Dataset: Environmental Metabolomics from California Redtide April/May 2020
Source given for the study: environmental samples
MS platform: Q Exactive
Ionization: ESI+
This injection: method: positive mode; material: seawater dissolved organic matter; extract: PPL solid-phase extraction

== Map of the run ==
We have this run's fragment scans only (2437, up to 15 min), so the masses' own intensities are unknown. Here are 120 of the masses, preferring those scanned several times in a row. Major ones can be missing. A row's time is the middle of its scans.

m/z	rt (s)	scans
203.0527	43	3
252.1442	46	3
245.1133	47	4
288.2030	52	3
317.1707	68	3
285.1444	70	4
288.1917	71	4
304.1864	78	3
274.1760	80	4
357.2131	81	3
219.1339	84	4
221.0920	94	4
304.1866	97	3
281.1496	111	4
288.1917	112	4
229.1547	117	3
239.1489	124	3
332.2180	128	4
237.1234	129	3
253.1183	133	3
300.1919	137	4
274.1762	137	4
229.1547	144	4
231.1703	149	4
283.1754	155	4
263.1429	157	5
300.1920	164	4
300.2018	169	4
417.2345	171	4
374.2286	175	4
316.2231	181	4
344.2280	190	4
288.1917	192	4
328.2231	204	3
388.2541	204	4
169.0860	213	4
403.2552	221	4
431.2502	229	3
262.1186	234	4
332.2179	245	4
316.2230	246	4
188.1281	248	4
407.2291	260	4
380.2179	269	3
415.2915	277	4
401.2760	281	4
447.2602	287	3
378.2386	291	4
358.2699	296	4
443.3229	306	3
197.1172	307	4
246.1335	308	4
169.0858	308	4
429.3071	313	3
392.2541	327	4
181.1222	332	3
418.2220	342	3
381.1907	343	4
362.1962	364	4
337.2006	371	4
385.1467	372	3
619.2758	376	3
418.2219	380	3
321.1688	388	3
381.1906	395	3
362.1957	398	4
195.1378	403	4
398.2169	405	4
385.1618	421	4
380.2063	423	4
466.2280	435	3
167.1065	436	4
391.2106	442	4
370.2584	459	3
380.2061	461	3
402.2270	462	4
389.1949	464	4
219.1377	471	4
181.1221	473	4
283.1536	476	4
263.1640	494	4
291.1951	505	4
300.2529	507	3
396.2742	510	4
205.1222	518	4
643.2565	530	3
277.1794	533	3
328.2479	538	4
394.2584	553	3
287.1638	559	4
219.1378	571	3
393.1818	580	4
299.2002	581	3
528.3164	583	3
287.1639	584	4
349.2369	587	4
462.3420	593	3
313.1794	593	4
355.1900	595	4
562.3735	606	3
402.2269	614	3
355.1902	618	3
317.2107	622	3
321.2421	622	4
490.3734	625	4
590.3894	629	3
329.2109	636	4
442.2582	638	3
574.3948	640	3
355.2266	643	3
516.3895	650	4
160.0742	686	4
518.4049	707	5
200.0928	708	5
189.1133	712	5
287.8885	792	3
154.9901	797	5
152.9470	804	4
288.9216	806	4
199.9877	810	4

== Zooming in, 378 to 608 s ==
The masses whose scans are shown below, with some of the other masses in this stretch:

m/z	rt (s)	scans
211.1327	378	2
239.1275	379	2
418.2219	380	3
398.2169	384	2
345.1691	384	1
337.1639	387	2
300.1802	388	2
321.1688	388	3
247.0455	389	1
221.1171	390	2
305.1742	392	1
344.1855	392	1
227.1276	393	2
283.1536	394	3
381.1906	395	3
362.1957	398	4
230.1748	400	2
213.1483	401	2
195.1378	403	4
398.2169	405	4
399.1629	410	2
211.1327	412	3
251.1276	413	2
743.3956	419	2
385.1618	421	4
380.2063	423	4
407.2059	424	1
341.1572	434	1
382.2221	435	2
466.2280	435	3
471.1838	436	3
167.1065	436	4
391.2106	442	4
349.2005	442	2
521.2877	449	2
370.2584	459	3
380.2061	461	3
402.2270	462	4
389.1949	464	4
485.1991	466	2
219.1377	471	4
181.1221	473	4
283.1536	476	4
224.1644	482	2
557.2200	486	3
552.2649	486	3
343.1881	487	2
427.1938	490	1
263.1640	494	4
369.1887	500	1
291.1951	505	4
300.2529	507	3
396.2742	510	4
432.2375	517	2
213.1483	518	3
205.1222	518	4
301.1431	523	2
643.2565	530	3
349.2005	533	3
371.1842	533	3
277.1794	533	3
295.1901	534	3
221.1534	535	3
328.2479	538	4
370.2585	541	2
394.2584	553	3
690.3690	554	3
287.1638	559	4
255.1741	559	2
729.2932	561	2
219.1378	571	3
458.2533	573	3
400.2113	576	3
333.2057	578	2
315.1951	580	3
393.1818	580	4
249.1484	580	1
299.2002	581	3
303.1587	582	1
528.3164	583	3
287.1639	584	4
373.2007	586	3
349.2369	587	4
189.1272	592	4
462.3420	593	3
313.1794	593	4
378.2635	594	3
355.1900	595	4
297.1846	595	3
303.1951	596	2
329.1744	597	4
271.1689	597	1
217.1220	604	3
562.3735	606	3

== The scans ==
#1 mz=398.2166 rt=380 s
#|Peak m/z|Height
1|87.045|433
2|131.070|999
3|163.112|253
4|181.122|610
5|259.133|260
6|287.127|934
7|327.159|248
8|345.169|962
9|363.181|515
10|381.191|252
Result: Ion C20H32NO7+, likely [M+NH4]+ of C20H28O7; structure open. (p = 0.98).
Annotated peaks: m/z 381.191 C20H29O7+ loss of NH3; m/z 363.181 C20H27O6+ loss of H2O + NH3; m/z 345.169 C20H25O5+ loss of 2 H2O + NH3; m/z 327.159 C20H23O4+; m/z 287.127 C17H19O4+; m/z 181.122 C11H17O2+; m/z 163.112 C11H15O+; m/z 131.070 C6H11O3+; m/z 87.045 C4H7O2+

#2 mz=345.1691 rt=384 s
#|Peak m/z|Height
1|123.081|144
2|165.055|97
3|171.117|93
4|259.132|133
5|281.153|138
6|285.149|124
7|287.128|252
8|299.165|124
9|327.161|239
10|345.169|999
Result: Ion formula C20H25O5+; adduct and structure open. (p = 1.00).
Annotated peaks: m/z 345.169 C20H25O5+ (precursor); m/z 299.165 C19H23O3+ loss of CH2O2; m/z 287.128 C17H19O4+ loss of C3H6O; m/z 285.149 C18H21O3+ loss of C2H4O2; m/z 281.153 C19H21O2+ loss of CH2O2 + H2O; m/z 259.132 C16H19O3+ loss of C4H6O2; m/z 171.117 C13H15+ loss of C7H10O5; m/z 165.055 C9H9O3+ loss of C11H16O2; m/z 123.081 C8H11O+
Candidates for C20H24O5 [M+H]+, with the chance of each: CC1CC2(C)C(CC3OC34C(C)C3(C)OC3C3OC324)C2=C1C(=O)OC2 (0.06); CC(C)C1CC2OC23C2(C)CCC4=C(COC4=O)C2CC2OC23C1=O (0.05); not listed (0.89)

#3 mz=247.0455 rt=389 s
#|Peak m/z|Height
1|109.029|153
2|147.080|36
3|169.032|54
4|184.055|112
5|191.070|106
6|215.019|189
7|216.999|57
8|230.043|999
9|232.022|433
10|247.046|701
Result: Ion C10H15O3S2+, likely [M+H]+ of C10H14O3S2; structure open. (p = 0.95).
Annotated peaks: m/z 247.046 C10H15O3S2+ (precursor); m/z 232.022 C9H12O3S2+•; m/z 230.043 C10H14O2S2+•; m/z 216.999 C8H9O3S2+ loss of C2H6; m/z 215.019 C9H11O2S2+ loss of CH4O; m/z 184.055 C9H12O2S+•; m/z 169.032 C8H9O2S+ loss of C2H6OS; m/z 109.029 C6H5O2+ loss of C4H10OS2
Candidates for C10H14O3S2 [M+H]+, with the chance of each: COc1cc([S+](C)[O-])c(OC)cc1SC (in silico) (0.18); not listed (0.82)

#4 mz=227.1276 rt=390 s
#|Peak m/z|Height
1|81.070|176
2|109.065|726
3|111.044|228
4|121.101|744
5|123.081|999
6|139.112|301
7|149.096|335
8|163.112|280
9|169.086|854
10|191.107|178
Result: Ion formula C12H19O4+; adduct and structure open. (p = 1.00).
Annotated peaks: m/z 191.107 C12H15O2+ loss of 2 H2O; m/z 169.086 C9H13O3+ loss of C3H6O; m/z 163.112 C11H15O+ loss of CH2O2 + H2O; m/z 149.096 C10H13O+ loss of C2H6O3; m/z 139.112 C9H15O+ loss of C3H4O3; m/z 123.081 C8H11O+ loss of C4H8O3; m/z 121.101 C9H13+ loss of C3H6O4; m/z 111.044 C6H7O2+ loss of C6H12O2; m/z 109.065 C7H9O+ loss of C5H10O3; m/z 81.070 C6H9+ loss of C6H10O4

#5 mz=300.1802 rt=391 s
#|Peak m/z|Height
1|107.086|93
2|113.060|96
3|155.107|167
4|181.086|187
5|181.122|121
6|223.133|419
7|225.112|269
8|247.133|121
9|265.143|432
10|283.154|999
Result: Ion C15H26NO5+, likely [M+NH4]+ of C15H22O5; structure open. (p = 0.99).
Annotated peaks: m/z 283.154 C15H23O5+ loss of NH3; m/z 265.143 C15H21O4+ loss of H2O + NH3; m/z 247.133 C15H19O3+ loss of 2 H2O + NH3; m/z 225.112 C12H17O4+ loss of C3H9NO; m/z 223.133 C13H19O3+ loss of C2H7NO2; m/z 181.122 C11H17O2+ loss of C4H9NO3; m/z 181.086 C10H13O3+ loss of C5H13NO2; m/z 155.107 C9H15O2+ loss of C6H11NO3; m/z 113.060 C6H9O2+ loss of C9H17NO3; m/z 107.086 C8H11+ loss of C7H15NO5

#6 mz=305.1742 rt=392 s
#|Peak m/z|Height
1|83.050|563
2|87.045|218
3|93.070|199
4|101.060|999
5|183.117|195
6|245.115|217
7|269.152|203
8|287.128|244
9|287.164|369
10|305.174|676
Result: Ion formula C18H25O4+; adduct and structure open. (p = 1.00).
Annotated peaks: m/z 305.174 C18H25O4+ (precursor); m/z 287.164 C18H23O3+ loss of H2O; m/z 183.117 C14H15+ loss of C4H10O4; m/z 101.060 C5H9O2+; m/z 93.070 C7H9+; m/z 87.045 C4H7O2+; m/z 83.050 C5H7O+

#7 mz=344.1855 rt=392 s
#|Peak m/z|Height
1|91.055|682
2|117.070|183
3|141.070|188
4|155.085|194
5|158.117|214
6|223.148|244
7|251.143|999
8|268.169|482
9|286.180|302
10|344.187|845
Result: Ion formula C20H26NO4+; adduct and structure open. (p = 0.99).
Annotated peaks: m/z 344.187 C20H26NO4+ (precursor); m/z 286.180 C18H24NO2+ loss of C2H2O2; m/z 268.169 C18H22NO+ loss of C2H4O3; m/z 251.143 C18H19O+ loss of C2H7NO3; m/z 223.148 C17H19+ loss of C3H7NO4; m/z 158.117 C8H16NO2+ loss of C12H10O2; m/z 155.085 C12H11+ loss of C8H15NO4; m/z 141.070 C11H9+; m/z 117.070 C9H9+; m/z 91.055 C7H7+

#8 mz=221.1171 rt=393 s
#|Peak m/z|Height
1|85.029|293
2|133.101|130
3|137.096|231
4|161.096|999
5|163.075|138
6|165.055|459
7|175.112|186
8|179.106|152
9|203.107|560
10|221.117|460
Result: Ion formula C13H17O3+; adduct and structure open. (p = 1.00).
Annotated peaks: m/z 221.117 C13H17O3+ (precursor); m/z 203.107 C13H15O2+ loss of H2O; m/z 179.106 C11H15O2+ loss of C2H2O; m/z 175.112 C12H15O+ loss of CH2O2; m/z 165.055 C9H9O3+ loss of C4H8; m/z 163.075 C10H11O2+ loss of C3H6O; m/z 161.096 C11H13O+ loss of C2H4O2; m/z 137.096 C9H13O+ loss of C4H4O2; m/z 133.101 C10H13+ loss of C3H4O3; m/z 85.029 C4H5O2+ loss of C9H12O

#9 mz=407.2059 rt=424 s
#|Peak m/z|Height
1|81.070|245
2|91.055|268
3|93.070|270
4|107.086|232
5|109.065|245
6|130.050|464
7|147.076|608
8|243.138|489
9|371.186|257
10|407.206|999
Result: Ion C22H31O7+, likely [M+H]+ of C22H30O7; structure open. (p = 0.84).
Annotated peaks: m/z 407.206 C22H31O7+ (precursor); m/z 371.186 C22H27O5+ loss of 2 H2O; m/z 243.138 C16H19O2+ loss of C6H12O5; m/z 109.065 C7H9O+; m/z 107.086 C8H11+; m/z 93.070 C7H9+; m/z 91.055 C7H7+; m/z 81.070 C6H9+

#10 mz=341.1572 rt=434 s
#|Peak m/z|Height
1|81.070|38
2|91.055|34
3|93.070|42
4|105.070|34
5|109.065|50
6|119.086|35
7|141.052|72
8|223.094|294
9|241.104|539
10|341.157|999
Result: Ion C15H26NaO7+, likely [M+Na]+ of C15H26O7; structure open. This ion alone may not settle the call. (p = 0.78).
Annotated peaks: m/z 341.157 C15H26NaO7+ (precursor); m/z 241.104 C10H18NaO5+ loss of C5H8O2; m/z 223.094 C10H16NaO4+ loss of C5H10O3; m/z 141.052 C5H10NaO3+; m/z 119.086 C9H11+; m/z 109.065 C7H9O+; m/z 105.070 C8H9+; m/z 93.070 C7H9+; m/z 91.055 C7H7+; m/z 81.070 C6H9+

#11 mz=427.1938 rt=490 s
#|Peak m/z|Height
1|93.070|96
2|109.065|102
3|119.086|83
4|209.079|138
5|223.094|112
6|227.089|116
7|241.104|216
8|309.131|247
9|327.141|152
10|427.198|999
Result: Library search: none. Formula candidates: C19H32NaO9+, score 0.37. Fragments with one fitting formula: 119.086 C9H11+, 109.065 C7H9O+, 93.070 C7H9+.

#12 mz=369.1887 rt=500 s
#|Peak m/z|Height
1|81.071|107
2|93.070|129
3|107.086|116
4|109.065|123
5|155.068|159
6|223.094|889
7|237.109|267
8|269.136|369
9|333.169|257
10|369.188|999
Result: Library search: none. Formula: undetermined. Neutral losses: 2 H2O to 333.169. Fragments with one fitting formula: 109.065 C7H9O+, 107.086 C8H11+, 93.070 C7H9+, 81.071 C6H9+.

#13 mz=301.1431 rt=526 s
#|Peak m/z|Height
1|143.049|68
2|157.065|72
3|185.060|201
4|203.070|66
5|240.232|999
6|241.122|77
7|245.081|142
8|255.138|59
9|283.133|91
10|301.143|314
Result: Ion formula C18H21O4+; adduct and structure open. Some main peaks are unassigned, so the spectrum may be mixed.

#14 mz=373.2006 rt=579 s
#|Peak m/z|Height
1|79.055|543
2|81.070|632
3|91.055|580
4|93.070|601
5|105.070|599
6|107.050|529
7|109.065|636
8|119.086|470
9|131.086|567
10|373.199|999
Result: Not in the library, but it fragments like Canrenoic acid (CC12CCC(=O)C=C1C=CC1C2CCC2(C)C1CCC2(O)CCC(=O)O) offset by +13.9793 = +O -H2. Ion C22H29O5+, neutral C22H28O5. The scaffold is a hypothesis.
Annotated peaks: m/z 373.199 C22H29O5+ (precursor); m/z 131.086 C10H11+; m/z 119.086 C9H11+; m/z 109.065 C7H9O+; m/z 107.050 C7H7O+; m/z 105.070 C8H9+; m/z 93.070 C7H9+; m/z 91.055 C7H7+; m/z 81.070 C6H9+; m/z 79.055 C6H7+

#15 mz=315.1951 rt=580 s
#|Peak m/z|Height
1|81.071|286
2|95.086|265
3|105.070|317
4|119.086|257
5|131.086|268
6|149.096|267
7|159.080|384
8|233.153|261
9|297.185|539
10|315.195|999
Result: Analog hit: 9-hydroxy-1,4a-dimethyl-7-propan-2-yl-2,3,4,9,10,10a-hexahydrophenanthrene-1-carboxylic acid | CC(C)c1ccc2c(c1)C(O)CC1C(C)(C(=O)O)CCCC21C | [M+H]+ | delta -2.0157 | -H2. Formula C20H26O3, [M+H]+. The formula is firmer than the structure.
Annotated peaks: m/z 315.195 C20H27O3+ (precursor); m/z 159.080 C11H11O+ loss of C9H16O2; m/z 149.096 C10H13O+ loss of C10H14O2; m/z 131.086 C10H11+ loss of C10H16O3; m/z 119.086 C9H11+ loss of C11H16O3; m/z 105.070 C8H9+; m/z 95.086 C7H11+; m/z 81.071 C6H9+

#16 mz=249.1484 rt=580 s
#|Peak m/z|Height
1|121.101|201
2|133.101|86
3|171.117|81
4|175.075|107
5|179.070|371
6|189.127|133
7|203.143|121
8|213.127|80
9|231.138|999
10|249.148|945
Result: Ion C15H21O3+, likely [M+H]+ of C15H20O3; structure open. (p = 0.77).
Annotated peaks: m/z 249.148 C15H21O3+ (precursor); m/z 231.138 C15H19O2+ loss of H2O; m/z 213.127 C15H17O+ loss of 2 H2O; m/z 203.143 C14H19O+ loss of CH2O2; m/z 189.127 C13H17O+ loss of C2H4O2; m/z 179.070 C10H11O3+ loss of C5H10; m/z 175.075 C11H11O2+ loss of C4H10O; m/z 171.117 C13H15+ loss of C2H6O3; m/z 133.101 C10H13+ loss of C5H8O3; m/z 121.101 C9H13+ loss of C6H8O3

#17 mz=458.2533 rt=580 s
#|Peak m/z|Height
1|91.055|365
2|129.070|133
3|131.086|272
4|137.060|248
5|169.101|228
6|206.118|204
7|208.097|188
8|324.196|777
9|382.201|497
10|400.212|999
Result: Ion formula C26H36NO6+; adduct and structure open. (p = 0.93).
Annotated peaks: m/z 400.212 C23H30NO5+ loss of C3H6O; m/z 382.201 C23H28NO4+ loss of C3H8O2; m/z 324.196 C21H26NO2+ loss of C5H10O4; m/z 208.097 C11H14NO3+; m/z 206.118 C12H16NO2+; m/z 169.101 C13H13+; m/z 137.060 C8H9O2+; m/z 131.086 C10H11+; m/z 129.070 C10H9+; m/z 91.055 C7H7+

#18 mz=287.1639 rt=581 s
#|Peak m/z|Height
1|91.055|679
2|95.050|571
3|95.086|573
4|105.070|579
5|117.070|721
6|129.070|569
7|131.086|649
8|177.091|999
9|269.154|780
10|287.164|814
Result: Ion formula C18H23O3+; adduct and structure open. (p = 1.00).
Annotated peaks: m/z 287.164 C18H23O3+ (precursor); m/z 269.154 C18H21O2+ loss of H2O; m/z 177.091 C11H13O2+ loss of C7H10O; m/z 131.086 C10H11+ loss of C8H12O3; m/z 129.070 C10H9+ loss of C8H14O3; m/z 117.070 C9H9+ loss of C9H14O3; m/z 105.070 C8H9+ loss of C10H14O3; m/z 95.086 C7H11+ loss of C11H12O3; m/z 95.050 C6H7O+ loss of C12H16O2; m/z 91.055 C7H7+ loss of C11H16O3

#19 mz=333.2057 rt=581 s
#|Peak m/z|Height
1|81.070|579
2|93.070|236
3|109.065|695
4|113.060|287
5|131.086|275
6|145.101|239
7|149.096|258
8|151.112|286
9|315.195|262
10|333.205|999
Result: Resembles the [M+H-H2O]+ spectrum of FA 18:4+1O (CCC=CCC1C(=O)C=CC1CCCCCCCC(=O)O, m/z 275.2006); the precursor differs by +C2H2O2. Ion formula C20H29O4+. The scaffold is a hypothesis.
Annotated peaks: m/z 333.205 C20H29O4+ (precursor); m/z 315.195 C20H27O3+ loss of H2O; m/z 151.112 C10H15O+ loss of C10H14O3; m/z 149.096 C10H13O+ loss of C10H16O3; m/z 145.101 C11H13+ loss of C9H16O4; m/z 131.086 C10H11+; m/z 109.065 C7H9O+; m/z 93.070 C7H9+; m/z 81.070 C6H9+

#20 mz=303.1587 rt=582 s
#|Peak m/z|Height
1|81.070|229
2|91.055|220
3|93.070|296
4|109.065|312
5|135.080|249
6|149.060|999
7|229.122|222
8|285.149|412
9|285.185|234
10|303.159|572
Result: Ion formula C18H23O4+; adduct and structure open. (p = 1.00).
Annotated peaks: m/z 303.159 C18H23O4+ (precursor); m/z 285.149 C18H21O3+ loss of H2O; m/z 229.122 C15H17O2+ loss of C3H6O2; m/z 149.060 C9H9O2+ loss of C9H14O2; m/z 135.080 C9H11O+ loss of C9H12O3; m/z 109.065 C7H9O+ loss of C11H14O3; m/z 93.070 C7H9+; m/z 91.055 C7H7+; m/z 81.070 C6H9+

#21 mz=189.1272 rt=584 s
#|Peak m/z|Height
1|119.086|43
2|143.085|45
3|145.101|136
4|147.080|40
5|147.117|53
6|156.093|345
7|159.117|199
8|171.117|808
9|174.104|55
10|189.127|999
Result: Ion formula C13H17O+; adduct and structure open. (p = 1.00).
Annotated peaks: m/z 189.127 C13H17O+ (precursor); m/z 171.117 C13H15+ loss of H2O; m/z 159.117 C12H15+ loss of CH2O; m/z 156.093 C12H12+•; m/z 147.117 C11H15+ loss of C2H2O; m/z 147.080 C10H11O+ loss of C3H6; m/z 145.101 C11H13+ loss of C2H4O; m/z 143.085 C11H11+ loss of C2H6O; m/z 119.086 C9H11+ loss of C4H6O

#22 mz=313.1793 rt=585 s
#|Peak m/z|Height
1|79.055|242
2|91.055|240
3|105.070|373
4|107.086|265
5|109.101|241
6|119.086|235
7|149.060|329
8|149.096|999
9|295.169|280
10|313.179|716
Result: Ion formula C20H25O3+; adduct and structure open. (p = 1.00).
Annotated peaks: m/z 313.179 C20H25O3+ (precursor); m/z 295.169 C20H23O2+ loss of H2O; m/z 149.096 C10H13O+ loss of C10H12O2; m/z 149.060 C9H9O2+ loss of C11H16O; m/z 119.086 C9H11+ loss of C11H14O3; m/z 109.101 C8H13+; m/z 107.086 C8H11+; m/z 105.070 C8H9+; m/z 91.055 C7H7+; m/z 79.055 C6H7+

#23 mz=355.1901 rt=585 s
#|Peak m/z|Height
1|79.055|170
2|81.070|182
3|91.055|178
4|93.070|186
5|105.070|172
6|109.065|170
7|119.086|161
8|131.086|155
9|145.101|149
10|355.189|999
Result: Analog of Canrenoic acid (CC12CCC(=O)C=C1C=CC1C2CCC2(C)C1CCC2(O)CCC(=O)O); mass difference -4.0313, -H4. Ion C22H27O4+, neutral C22H26O4. Reads as four fewer hydrogens (two more double bonds or rings). The scaffold is a hypothesis.
Annotated peaks: m/z 355.189 C22H27O4+ (precursor); m/z 145.101 C11H13+; m/z 131.086 C10H11+; m/z 119.086 C9H11+; m/z 109.065 C7H9O+; m/z 105.070 C8H9+; m/z 93.070 C7H9+; m/z 91.055 C7H7+; m/z 81.070 C6H9+; m/z 79.055 C6H7+

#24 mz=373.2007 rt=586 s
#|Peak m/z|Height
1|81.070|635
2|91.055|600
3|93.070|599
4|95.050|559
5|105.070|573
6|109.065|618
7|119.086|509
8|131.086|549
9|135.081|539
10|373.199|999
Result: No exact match. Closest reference: Bufarenogin, CC12CCC(O)CC1CCC1C2C(=O)C(O)C2(C)C(c3ccc(=O)oc3)CCC12O ([M+H]+ 417.2272), shifted by -44.0262 (-C2H4O). Likely C22H28O5, observed as [M+H]+. The formula is firmer than the structure.
Annotated peaks: m/z 373.199 C22H29O5+ (precursor); m/z 131.086 C10H11+; m/z 119.086 C9H11+; m/z 109.065 C7H9O+; m/z 105.070 C8H9+; m/z 95.050 C6H7O+; m/z 93.070 C7H9+; m/z 91.055 C7H7+; m/z 81.070 C6H9+

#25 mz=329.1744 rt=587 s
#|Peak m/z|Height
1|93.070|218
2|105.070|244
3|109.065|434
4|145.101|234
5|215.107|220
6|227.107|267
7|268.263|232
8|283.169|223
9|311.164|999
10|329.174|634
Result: Ion formula C20H25O4+; adduct and structure open. (p = 1.00).
Annotated peaks: m/z 329.174 C20H25O4+ (precursor); m/z 311.164 C20H23O3+ loss of H2O; m/z 283.169 C19H23O2+ loss of CH2O2; m/z 227.107 C15H15O2+ loss of C5H10O2; m/z 215.107 C14H15O2+ loss of C6H10O2; m/z 145.101 C11H13+ loss of C9H12O4; m/z 109.065 C7H9O+; m/z 105.070 C8H9+; m/z 93.070 C7H9+

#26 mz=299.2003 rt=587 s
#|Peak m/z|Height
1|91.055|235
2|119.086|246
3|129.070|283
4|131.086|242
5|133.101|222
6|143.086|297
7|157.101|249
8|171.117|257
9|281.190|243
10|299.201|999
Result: Ion formula C20H27O2+; adduct and structure open. (p = 1.00).
Annotated peaks: m/z 299.201 C20H27O2+ (precursor); m/z 281.190 C20H25O+ loss of H2O; m/z 171.117 C13H15+ loss of C7H12O2; m/z 157.101 C12H13+ loss of C8H14O2; m/z 143.086 C11H11+ loss of C9H16O2; m/z 133.101 C10H13+ loss of C10H14O2; m/z 131.086 C10H11+ loss of C10H16O2; m/z 129.070 C10H9+ loss of C10H18O2; m/z 119.086 C9H11+ loss of C11H16O2; m/z 91.055 C7H7+

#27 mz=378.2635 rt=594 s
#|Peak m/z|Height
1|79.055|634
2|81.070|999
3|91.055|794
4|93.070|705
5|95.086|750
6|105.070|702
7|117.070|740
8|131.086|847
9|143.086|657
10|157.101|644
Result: Ion formula C22H36NO4+; adduct and structure open. (p = 1.00).
Annotated peaks: m/z 157.101 C12H13+; m/z 143.086 C11H11+; m/z 131.086 C10H11+; m/z 117.070 C9H9+; m/z 105.070 C8H9+; m/z 95.086 C7H11+; m/z 93.070 C7H9+; m/z 91.055 C7H7+; m/z 81.070 C6H9+; m/z 79.055 C6H7+

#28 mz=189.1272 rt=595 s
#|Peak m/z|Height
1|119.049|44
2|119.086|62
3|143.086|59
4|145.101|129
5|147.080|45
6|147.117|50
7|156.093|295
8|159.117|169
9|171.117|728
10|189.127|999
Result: Ion formula C13H17O+; adduct and structure open. (p = 1.00).
Annotated peaks: m/z 189.127 C13H17O+ (precursor); m/z 171.117 C13H15+ loss of H2O; m/z 159.117 C12H15+ loss of CH2O; m/z 156.093 C12H12+•; m/z 147.117 C11H15+ loss of C2H2O; m/z 147.080 C10H11O+ loss of C3H6; m/z 145.101 C11H13+ loss of C2H4O; m/z 143.086 C11H11+ loss of C2H6O; m/z 119.086 C9H11+ loss of C4H6O; m/z 119.049 C8H7O+ loss of C5H10

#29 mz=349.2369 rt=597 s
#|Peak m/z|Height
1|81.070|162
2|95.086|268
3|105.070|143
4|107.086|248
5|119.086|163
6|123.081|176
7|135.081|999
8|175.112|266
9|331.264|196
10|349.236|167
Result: Ion C21H33O4+, likely [M+H]+ of C21H32O4; structure open. (p = 0.77).
Annotated peaks: m/z 349.236 C21H33O4+ (precursor); m/z 175.112 C12H15O+ loss of C9H18O3; m/z 135.081 C9H11O+; m/z 123.081 C8H11O+; m/z 119.086 C9H11+; m/z 107.086 C8H11+; m/z 105.070 C8H9+; m/z 95.086 C7H11+; m/z 81.070 C6H9+

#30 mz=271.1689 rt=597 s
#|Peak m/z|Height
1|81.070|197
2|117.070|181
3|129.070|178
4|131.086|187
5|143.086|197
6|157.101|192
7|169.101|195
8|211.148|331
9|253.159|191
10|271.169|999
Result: Ion formula C18H23O2+; adduct and structure open. (p = 1.00).
Annotated peaks: m/z 271.169 C18H23O2+ (precursor); m/z 253.159 C18H21O+ loss of H2O; m/z 211.148 C16H19+ loss of C2H4O2; m/z 169.101 C13H13+ loss of C5H10O2; m/z 157.101 C12H13+ loss of C6H10O2; m/z 143.086 C11H11+ loss of C7H12O2; m/z 131.086 C10H11+ loss of C8H12O2; m/z 129.070 C10H9+ loss of C8H14O2; m/z 117.070 C9H9+ loss of C9H14O2; m/z 81.070 C6H9+ loss of C12H14O2

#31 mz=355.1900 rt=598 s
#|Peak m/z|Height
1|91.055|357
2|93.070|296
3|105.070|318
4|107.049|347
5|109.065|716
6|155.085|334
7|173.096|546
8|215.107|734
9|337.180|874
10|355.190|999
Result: Ion formula C22H27O4+; adduct and structure open. (p = 1.00).
Annotated peaks: m/z 355.190 C22H27O4+ (precursor); m/z 337.180 C22H25O3+ loss of H2O; m/z 215.107 C14H15O2+ loss of C8H12O2; m/z 173.096 C12H13O+ loss of C10H14O3; m/z 155.085 C12H11+; m/z 109.065 C7H9O+; m/z 107.049 C7H7O+; m/z 105.070 C8H9+; m/z 93.070 C7H9+; m/z 91.055 C7H7+

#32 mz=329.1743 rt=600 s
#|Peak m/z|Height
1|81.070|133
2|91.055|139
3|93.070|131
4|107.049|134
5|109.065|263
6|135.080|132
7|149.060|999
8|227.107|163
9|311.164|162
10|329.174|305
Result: Ion formula C20H25O4+; adduct and structure open. (p = 1.00).
Annotated peaks: m/z 329.174 C20H25O4+ (precursor); m/z 311.164 C20H23O3+ loss of H2O; m/z 227.107 C15H15O2+ loss of C5H10O2; m/z 149.060 C9H9O2+ loss of C11H16O2; m/z 135.080 C9H11O+ loss of C11H14O3; m/z 109.065 C7H9O+; m/z 107.049 C7H7O+; m/z 93.070 C7H9+; m/z 91.055 C7H7+; m/z 81.070 C6H9+

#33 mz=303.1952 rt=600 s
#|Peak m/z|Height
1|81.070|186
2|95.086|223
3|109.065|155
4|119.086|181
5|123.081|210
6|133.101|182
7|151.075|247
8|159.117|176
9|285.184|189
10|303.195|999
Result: Ion formula C19H27O3+; adduct and structure open. (p = 1.00).
Annotated peaks: m/z 303.195 C19H27O3+ (precursor); m/z 285.184 C19H25O2+ loss of H2O; m/z 159.117 C12H15+ loss of C7H12O3; m/z 151.075 C9H11O2+ loss of C10H16O; m/z 133.101 C10H13+ loss of C9H14O3; m/z 123.081 C8H11O+ loss of C11H16O2; m/z 119.086 C9H11+ loss of C10H16O3; m/z 109.065 C7H9O+ loss of C12H18O2; m/z 95.086 C7H11+; m/z 81.070 C6H9+

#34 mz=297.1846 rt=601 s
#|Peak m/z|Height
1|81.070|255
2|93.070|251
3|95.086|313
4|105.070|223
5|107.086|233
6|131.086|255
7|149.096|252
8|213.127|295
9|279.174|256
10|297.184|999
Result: Ion formula C20H25O2+; adduct and structure open. (p = 1.00).
Annotated peaks: m/z 297.184 C20H25O2+ (precursor); m/z 279.174 C20H23O+ loss of H2O; m/z 213.127 C15H17O+ loss of C5H8O; m/z 149.096 C10H13O+ loss of C10H12O; m/z 131.086 C10H11+ loss of C10H14O2; m/z 107.086 C8H11+ loss of C12H14O2; m/z 105.070 C8H9+ loss of C12H16O2; m/z 95.086 C7H11+; m/z 93.070 C7H9+; m/z 81.070 C6H9+

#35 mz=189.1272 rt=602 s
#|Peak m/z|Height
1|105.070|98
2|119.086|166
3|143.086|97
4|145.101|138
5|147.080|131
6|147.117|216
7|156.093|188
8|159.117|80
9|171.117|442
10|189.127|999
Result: Ion formula C13H17O+; adduct and structure open. (p = 1.00).
Annotated peaks: m/z 189.127 C13H17O+ (precursor); m/z 171.117 C13H15+ loss of H2O; m/z 159.117 C12H15+ loss of CH2O; m/z 156.093 C12H12+•; m/z 147.117 C11H15+ loss of C2H2O; m/z 147.080 C10H11O+ loss of C3H6; m/z 145.101 C11H13+ loss of C2H4O; m/z 143.086 C11H11+ loss of C2H6O; m/z 119.086 C9H11+ loss of C4H6O; m/z 105.070 C8H9+ loss of C5H8O

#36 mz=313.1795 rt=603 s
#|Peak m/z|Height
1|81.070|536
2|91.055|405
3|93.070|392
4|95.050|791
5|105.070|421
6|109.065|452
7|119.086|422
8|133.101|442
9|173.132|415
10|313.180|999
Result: Ion formula C20H25O3+; adduct and structure open. (p = 1.00).
Annotated peaks: m/z 313.180 C20H25O3+ (precursor); m/z 173.132 C13H17+ loss of C7H8O3; m/z 133.101 C10H13+ loss of C10H12O3; m/z 119.086 C9H11+ loss of C11H14O3; m/z 109.065 C7H9O+; m/z 105.070 C8H9+; m/z 95.050 C6H7O+; m/z 93.070 C7H9+; m/z 91.055 C7H7+; m/z 81.070 C6H9+

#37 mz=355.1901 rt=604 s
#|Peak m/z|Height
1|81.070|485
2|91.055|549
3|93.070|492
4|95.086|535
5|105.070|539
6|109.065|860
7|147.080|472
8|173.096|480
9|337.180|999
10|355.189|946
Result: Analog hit: Gestodene | C#CC1(O)C=CC2C3CCC4=CC(=O)CCC4C3CCC21CC | [M+H]+ | delta +43.9898 | +CO2. Likely C22H26O4, observed as [M+H]+. Treat the relationship as a lead only.
Annotated peaks: m/z 355.189 C22H27O4+ (precursor); m/z 173.096 C12H13O+ loss of C10H14O3; m/z 147.080 C10H11O+; m/z 109.065 C7H9O+; m/z 105.070 C8H9+; m/z 95.086 C7H11+; m/z 93.070 C7H9+; m/z 91.055 C7H7+; m/z 81.070 C6H9+

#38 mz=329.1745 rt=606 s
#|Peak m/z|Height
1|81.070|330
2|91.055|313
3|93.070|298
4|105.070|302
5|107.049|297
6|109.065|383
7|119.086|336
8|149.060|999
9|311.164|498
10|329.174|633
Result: Ion formula C20H25O4+; adduct and structure open. (p = 1.00).
Annotated peaks: m/z 329.174 C20H25O4+ (precursor); m/z 311.164 C20H23O3+ loss of H2O; m/z 149.060 C9H9O2+ loss of C11H16O2; m/z 119.086 C9H11+; m/z 109.065 C7H9O+; m/z 107.049 C7H7O+; m/z 105.070 C8H9+; m/z 93.070 C7H9+; m/z 91.055 C7H7+; m/z 81.070 C6H9+

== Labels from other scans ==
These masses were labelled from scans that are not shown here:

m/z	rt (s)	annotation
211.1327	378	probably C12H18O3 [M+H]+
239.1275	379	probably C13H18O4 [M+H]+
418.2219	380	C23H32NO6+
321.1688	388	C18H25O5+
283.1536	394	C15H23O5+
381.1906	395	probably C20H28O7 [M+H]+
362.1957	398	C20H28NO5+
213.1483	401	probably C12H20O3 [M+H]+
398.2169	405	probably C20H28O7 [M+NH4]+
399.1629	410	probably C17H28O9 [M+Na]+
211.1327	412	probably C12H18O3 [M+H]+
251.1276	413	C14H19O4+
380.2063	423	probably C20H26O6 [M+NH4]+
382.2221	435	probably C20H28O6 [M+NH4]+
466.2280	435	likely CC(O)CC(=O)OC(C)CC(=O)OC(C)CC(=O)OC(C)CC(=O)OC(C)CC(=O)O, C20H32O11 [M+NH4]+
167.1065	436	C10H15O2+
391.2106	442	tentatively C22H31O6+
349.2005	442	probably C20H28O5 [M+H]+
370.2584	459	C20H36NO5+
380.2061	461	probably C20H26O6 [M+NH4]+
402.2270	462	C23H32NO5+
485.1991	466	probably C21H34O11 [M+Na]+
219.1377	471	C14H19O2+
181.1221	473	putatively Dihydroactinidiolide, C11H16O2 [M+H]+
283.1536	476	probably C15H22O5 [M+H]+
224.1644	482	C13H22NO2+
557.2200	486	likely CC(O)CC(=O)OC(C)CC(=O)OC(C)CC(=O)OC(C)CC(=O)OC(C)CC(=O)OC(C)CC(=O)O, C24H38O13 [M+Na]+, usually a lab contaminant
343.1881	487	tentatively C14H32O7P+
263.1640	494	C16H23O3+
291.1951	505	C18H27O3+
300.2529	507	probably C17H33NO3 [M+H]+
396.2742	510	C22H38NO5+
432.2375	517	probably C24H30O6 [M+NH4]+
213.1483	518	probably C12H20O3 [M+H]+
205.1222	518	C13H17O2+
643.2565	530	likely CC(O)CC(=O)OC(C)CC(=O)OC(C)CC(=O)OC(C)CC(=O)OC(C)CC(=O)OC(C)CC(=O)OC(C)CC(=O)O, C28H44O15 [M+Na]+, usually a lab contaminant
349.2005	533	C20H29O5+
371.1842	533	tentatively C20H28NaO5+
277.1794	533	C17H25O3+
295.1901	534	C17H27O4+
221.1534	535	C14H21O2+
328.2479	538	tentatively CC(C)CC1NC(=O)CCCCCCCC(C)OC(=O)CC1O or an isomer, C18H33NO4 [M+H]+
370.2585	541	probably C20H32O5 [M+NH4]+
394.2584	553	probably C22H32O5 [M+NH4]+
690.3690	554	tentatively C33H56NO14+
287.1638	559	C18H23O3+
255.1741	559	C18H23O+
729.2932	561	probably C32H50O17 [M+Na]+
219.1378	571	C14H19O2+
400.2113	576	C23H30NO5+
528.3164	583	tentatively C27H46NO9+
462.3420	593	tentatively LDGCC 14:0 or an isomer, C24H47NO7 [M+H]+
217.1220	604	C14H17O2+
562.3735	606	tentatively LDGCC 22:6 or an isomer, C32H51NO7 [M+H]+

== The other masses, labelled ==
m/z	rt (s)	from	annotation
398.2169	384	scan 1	probably C20H28O7 [M+NH4]+
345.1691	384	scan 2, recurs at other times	C20H25O5+ (perhaps background, or a peak's tail)
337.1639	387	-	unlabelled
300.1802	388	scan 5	probably C15H22O5 [M+NH4]+
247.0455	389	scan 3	probably C10H14O3S2 [M+H]+
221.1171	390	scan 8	C13H17O3+
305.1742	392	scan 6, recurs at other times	C18H25O4+ (perhaps background, or a peak's tail)
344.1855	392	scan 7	C20H26NO4+
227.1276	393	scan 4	C12H19O4+
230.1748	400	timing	probably [M+NH4]+ of the molecule that gives 213.1483 (C12H20O3)
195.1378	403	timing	probably [M+H-H2O]+ of the molecule that gives 213.1483 (C12H20O3)
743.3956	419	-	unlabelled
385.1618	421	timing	probably [M+Na]+ of the molecule that gives 380.2063 (C20H26O6)
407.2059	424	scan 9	probably C22H30O7 [M+H]+
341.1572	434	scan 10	probably C15H26O7 [M+Na]+
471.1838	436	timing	probably [M+Na]+ of the molecule that gives 466.2280 (C20H32O11)
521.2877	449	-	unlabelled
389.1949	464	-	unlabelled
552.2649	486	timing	probably [M+NH4]+ of the molecule that gives 557.2200 (C24H38O13), usually a lab contaminant
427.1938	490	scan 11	unlabelled
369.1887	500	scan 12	unlabelled
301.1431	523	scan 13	probably C18H21O4+ (the spectrum may be mixed)
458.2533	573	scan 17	C26H36NO6+
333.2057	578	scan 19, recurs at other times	C20H29O4+ (perhaps background, or a peak's tail)
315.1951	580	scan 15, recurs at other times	probably C20H26O3 [M+H]+ (perhaps background, or a peak's tail)
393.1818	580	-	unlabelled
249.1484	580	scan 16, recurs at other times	probably C15H20O3 [M+H]+ (perhaps background, or a peak's tail)
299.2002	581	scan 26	C20H27O2+
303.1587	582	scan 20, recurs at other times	C18H23O4+ (perhaps background, or a peak's tail)
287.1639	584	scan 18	C18H23O3+
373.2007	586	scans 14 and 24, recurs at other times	probably C22H28O5 [M+H]+ (perhaps background, or a peak's tail)
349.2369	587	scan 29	probably C21H32O4 [M+H]+
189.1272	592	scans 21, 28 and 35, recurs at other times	C13H17O+ (perhaps background, or a peak's tail)
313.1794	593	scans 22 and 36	C20H25O3+
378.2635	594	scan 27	C22H36NO4+
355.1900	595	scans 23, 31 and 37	probably C22H26O4 [M+H]+
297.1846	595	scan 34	C20H25O2+
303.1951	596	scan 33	C19H27O3+
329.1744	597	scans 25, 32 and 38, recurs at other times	C20H25O4+ (perhaps background, or a peak's tail)
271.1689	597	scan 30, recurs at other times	C18H23O2+ (perhaps background, or a peak's tail)

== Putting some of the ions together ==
- At 401 s, 3 masses probably come from one molecule, C12H20O3: 213.1483 [M+H]+, 230.1748 [M+NH4]+ and 195.1378 [M+H-H2O]+.
- At 423 s, 2 masses probably come from one molecule, C20H26O6: 380.2063 [M+NH4]+ and 385.1618 [M+Na]+.
- At 435 s, 2 masses probably come from one molecule, likely CC(O)CC(=O)OC(C)CC(=O)OC(C)CC(=O)OC(C)CC(=O)OC(C)CC(=O)O (C20H32O11): 466.2280 [M+NH4]+ and 471.1838 [M+Na]+.
- At 486 s, 2 masses probably come from one molecule, likely CC(O)CC(=O)OC(C)CC(=O)OC(C)CC(=O)OC(C)CC(=O)OC(C)CC(=O)OC(C)CC(=O)O (C24H38O13), usually a lab contaminant: 557.2200 [M+Na]+ and 552.2649 [M+NH4]+.